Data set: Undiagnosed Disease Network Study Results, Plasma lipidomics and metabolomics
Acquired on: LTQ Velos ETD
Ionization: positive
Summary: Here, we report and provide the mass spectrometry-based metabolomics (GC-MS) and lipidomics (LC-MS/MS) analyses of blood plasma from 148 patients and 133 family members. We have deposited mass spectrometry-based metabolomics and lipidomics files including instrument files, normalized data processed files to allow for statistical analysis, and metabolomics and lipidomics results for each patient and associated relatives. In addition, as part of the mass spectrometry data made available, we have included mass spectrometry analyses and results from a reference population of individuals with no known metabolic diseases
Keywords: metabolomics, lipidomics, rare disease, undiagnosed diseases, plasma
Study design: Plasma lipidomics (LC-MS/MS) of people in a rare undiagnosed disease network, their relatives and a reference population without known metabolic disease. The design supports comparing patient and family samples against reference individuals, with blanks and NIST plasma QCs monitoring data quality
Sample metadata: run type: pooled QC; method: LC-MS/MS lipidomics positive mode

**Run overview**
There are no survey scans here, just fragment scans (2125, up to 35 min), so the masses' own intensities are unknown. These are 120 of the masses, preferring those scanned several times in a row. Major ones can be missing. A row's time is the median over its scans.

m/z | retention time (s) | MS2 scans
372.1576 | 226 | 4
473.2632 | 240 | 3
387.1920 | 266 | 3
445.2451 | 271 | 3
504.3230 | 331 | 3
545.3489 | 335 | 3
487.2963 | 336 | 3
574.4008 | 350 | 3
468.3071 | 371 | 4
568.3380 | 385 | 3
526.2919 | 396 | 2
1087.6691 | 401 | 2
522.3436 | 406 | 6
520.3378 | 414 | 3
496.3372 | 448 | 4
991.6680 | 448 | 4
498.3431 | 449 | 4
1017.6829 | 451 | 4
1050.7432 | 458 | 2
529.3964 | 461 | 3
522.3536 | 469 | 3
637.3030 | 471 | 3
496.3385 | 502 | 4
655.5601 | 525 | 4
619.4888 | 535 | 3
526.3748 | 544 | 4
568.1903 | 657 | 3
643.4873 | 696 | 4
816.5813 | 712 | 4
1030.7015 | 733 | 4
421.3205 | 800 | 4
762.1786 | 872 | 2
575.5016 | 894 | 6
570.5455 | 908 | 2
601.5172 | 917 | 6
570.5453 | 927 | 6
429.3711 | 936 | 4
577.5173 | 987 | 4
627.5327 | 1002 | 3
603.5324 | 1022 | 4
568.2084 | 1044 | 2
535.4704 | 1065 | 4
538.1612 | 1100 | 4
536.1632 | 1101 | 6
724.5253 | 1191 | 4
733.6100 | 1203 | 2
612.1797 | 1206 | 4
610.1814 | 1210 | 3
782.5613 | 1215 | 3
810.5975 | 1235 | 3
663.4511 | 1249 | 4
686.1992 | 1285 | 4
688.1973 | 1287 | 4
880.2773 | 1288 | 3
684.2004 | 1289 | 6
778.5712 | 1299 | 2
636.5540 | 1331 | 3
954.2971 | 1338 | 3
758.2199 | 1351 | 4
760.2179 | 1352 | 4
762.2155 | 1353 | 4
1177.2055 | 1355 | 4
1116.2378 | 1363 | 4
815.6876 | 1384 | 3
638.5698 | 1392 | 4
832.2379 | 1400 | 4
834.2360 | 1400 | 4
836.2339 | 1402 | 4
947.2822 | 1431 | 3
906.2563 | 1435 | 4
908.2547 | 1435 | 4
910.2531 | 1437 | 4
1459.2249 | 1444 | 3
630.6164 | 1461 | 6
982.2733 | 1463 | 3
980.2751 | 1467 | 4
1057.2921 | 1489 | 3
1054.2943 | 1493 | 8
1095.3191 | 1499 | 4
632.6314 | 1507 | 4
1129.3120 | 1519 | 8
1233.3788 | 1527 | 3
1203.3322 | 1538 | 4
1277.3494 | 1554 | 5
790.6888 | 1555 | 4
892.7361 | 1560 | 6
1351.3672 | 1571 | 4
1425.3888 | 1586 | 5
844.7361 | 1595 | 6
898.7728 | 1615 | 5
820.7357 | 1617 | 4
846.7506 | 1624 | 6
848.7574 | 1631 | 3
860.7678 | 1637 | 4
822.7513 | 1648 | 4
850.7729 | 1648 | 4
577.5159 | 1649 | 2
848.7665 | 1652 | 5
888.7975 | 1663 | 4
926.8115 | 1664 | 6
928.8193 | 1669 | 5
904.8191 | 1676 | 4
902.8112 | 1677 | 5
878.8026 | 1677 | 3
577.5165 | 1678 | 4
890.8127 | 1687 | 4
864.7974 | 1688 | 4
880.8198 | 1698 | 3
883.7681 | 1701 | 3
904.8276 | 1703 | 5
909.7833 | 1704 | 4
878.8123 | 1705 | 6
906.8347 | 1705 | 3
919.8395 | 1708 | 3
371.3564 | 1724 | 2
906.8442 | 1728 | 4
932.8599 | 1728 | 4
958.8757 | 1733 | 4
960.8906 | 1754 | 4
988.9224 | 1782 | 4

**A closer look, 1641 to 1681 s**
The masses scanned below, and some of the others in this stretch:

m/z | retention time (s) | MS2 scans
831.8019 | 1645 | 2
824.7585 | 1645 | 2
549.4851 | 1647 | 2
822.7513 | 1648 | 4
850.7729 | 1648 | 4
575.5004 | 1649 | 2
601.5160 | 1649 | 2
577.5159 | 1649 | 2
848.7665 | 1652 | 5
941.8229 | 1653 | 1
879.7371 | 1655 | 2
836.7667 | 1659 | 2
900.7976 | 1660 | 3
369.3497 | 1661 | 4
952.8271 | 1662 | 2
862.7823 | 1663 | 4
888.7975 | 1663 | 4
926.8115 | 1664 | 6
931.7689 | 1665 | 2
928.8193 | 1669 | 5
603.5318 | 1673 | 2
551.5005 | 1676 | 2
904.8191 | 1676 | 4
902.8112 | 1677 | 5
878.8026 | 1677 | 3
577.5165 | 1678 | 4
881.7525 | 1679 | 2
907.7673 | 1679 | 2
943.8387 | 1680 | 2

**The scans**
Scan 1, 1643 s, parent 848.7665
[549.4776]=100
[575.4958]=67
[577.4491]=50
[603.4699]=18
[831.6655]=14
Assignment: Ion formula C53H102NO6+; adduct and structure open.

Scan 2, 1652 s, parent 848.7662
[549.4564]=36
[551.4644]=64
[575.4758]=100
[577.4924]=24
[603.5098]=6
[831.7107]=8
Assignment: Tentative composition C53H102NO6+. A better scan would help confirm this. Much of the strong signal is not assigned to this ion.

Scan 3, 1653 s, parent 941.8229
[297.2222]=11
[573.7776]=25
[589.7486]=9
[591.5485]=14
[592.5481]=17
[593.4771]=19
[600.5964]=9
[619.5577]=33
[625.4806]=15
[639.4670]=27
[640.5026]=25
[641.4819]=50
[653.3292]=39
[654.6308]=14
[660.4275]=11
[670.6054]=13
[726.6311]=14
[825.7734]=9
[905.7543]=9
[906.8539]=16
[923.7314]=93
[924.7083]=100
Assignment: Tentative composition C59H109N2O6+. Another ion of the same compound would help confirm this.

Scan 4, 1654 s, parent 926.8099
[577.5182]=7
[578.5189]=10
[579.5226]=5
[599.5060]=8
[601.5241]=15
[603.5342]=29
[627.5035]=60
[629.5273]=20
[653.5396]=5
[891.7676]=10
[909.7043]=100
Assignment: Tentative composition C59H108NO6+. A better scan would help confirm this. Much of the strong signal is not assigned to this ion.

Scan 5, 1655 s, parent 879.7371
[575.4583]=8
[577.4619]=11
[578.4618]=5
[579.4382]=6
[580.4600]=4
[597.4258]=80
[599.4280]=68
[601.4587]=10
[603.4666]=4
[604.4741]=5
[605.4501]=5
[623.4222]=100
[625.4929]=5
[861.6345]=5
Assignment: Ion formula C55H100NaO6+; adduct and structure open. A better scan would help confirm this.

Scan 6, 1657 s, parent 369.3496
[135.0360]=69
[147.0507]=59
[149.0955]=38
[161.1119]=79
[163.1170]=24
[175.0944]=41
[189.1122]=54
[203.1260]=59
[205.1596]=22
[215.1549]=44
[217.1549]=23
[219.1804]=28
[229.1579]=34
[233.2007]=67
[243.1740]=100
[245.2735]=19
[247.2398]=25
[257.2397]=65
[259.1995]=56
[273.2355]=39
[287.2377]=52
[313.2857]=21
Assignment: Ion formula C27H45+; adduct and structure open. A better scan would help confirm this. Much of the strong signal is not assigned to this ion.

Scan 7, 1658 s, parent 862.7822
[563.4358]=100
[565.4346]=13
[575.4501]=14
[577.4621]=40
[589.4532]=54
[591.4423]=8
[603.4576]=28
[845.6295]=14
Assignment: Ion formula C54H104NO6+; adduct and structure open. A better scan would help confirm this. Much of the strong signal is not assigned to this ion.

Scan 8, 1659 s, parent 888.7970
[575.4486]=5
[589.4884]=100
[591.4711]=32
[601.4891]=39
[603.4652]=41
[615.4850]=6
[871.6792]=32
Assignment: Ion formula C56H106NO6+; adduct and structure open. A better scan would help confirm this. Much of the strong signal is not assigned to this ion.

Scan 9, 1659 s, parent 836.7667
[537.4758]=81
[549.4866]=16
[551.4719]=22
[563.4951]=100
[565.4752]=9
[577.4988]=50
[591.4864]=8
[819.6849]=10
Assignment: Ion formula C52H102NO6+; adduct and structure open.

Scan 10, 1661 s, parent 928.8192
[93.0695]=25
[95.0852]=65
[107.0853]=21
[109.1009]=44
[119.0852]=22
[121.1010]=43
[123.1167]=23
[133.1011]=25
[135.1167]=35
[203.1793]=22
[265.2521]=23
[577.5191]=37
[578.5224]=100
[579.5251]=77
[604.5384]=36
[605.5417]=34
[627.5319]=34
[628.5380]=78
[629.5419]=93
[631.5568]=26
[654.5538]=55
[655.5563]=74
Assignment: Ion formula C59H108NO6+; adduct and structure open. Class: Glycerolipids. The selected precursor is its M+2 isotope peak.

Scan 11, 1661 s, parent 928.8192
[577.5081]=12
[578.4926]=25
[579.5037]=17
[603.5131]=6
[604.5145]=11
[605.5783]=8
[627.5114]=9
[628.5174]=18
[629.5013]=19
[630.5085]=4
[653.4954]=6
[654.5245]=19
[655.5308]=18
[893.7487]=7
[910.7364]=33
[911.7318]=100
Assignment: Tentative composition C59H108NO6+. The selected precursor is its M+2 isotope peak.

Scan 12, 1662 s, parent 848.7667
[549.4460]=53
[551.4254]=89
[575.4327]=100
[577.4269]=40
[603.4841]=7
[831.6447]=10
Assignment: Ion formula C53H102NO6+; adduct and structure open. A better scan would help confirm this. Much of the strong signal is not assigned to this ion.

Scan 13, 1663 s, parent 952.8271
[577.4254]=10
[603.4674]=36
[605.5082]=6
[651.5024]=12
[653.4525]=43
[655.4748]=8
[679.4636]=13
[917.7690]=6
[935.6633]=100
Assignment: Tentative composition C61H110NO6+. A better scan would help confirm this. Much of the strong signal is not assigned to this ion.

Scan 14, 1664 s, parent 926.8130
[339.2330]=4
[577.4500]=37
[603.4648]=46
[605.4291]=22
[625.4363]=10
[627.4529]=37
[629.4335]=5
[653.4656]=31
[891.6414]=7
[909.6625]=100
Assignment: Tentative composition C59H108NO6+. A better scan would help confirm this. Much of the strong signal is not assigned to this ion.

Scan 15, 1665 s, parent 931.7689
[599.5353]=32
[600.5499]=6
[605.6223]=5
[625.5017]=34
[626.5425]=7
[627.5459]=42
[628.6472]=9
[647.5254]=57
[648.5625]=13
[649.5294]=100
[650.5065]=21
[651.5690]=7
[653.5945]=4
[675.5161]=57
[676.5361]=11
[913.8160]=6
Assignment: Ion formula C59H104NaO6+; adduct and structure open. A better scan would help confirm this.

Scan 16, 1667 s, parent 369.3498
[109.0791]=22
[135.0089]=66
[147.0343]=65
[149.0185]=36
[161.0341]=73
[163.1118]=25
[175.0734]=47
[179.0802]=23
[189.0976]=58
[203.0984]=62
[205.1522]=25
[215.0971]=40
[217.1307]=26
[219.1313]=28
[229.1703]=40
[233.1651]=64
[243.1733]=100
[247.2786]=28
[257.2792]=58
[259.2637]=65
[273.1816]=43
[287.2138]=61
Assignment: Ion formula C27H45+; adduct and structure open. A better scan would help confirm this. Much of the strong signal is not assigned to this ion.

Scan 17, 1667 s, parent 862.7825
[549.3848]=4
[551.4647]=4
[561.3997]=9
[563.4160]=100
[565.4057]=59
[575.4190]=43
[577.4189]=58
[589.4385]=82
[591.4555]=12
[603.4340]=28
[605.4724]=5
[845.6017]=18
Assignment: Tentative composition C54H104NO6+. A better scan would help confirm this. Much of the strong signal is not assigned to this ion.

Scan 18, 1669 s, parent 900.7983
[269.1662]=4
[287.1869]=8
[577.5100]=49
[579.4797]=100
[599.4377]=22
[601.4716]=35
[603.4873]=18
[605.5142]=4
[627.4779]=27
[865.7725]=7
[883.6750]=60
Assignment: Tentative composition C57H106NO6+. Much of the strong signal is not assigned to this ion.

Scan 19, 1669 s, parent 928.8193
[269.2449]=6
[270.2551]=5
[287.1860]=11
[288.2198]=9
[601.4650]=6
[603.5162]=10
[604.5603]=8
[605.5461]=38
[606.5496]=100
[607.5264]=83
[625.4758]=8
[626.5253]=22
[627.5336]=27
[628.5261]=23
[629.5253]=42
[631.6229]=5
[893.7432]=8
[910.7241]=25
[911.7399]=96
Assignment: Ion formula C59H108NO6+; adduct and structure open. The selected precursor is its M+2 isotope peak.

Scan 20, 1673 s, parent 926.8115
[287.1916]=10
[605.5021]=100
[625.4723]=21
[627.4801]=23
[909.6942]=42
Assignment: Tentative composition C59H108NO6+.
Peaks:
m/z 605.5021 C37H67NO5+•

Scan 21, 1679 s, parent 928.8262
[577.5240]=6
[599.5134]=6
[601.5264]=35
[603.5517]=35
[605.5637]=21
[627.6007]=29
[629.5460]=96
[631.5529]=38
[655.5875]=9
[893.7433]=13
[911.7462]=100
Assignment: Ion formula C59H110NO6+; adduct and structure open. Class: Glycerolipids.
Peaks:
m/z 603.5517 C36H75O6+
m/z 629.5460 C41H73O4+
m/z 631.5529 C40H73NO4+•
m/z 655.5875 C40H79O6+

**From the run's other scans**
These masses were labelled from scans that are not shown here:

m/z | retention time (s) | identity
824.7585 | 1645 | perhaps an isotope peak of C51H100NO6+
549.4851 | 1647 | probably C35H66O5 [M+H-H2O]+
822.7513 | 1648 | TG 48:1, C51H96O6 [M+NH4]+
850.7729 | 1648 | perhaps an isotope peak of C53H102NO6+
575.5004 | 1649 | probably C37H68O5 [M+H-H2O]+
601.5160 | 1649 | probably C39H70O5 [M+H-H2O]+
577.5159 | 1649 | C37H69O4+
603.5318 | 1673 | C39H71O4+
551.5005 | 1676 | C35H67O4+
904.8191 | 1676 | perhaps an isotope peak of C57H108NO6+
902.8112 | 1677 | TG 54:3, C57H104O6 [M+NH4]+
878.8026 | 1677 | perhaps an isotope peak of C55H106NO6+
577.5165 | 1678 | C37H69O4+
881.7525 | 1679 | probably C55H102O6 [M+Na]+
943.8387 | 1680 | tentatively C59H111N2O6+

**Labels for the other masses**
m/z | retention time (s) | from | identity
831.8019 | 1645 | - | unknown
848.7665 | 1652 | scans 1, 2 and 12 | probably C53H102NO6+
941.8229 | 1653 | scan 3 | tentatively C59H109N2O6+
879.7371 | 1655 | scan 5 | probably C55H100NaO6+
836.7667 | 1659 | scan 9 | probably C52H102NO6+
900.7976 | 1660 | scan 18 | tentatively C57H106NO6+ (the spectrum may be mixed)
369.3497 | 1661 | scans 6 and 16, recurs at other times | probably C27H45+ (the spectrum may be mixed) (perhaps background, or a peak's tail)
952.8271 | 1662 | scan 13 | tentatively C61H110NO6+ (the spectrum may be mixed)
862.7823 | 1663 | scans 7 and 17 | probably C54H104NO6+ (the spectrum may be mixed)
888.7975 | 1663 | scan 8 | probably C56H106NO6+ (the spectrum may be mixed)
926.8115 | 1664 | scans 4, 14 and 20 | tentatively C59H108NO6+ (the spectrum may be mixed)
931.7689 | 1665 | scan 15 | probably C59H104NaO6+
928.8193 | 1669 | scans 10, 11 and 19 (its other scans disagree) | perhaps an isotope peak of C59H108NO6+
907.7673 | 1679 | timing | probably [M+Na]+ of the molecule that gives 902.8112 (TG 54:3)

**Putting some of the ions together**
- At 1677 s, 2 masses probably come from one molecule, TG 54:3 (C57H104O6): 902.8112 [M+NH4]+ and 907.7673 [M+Na]+.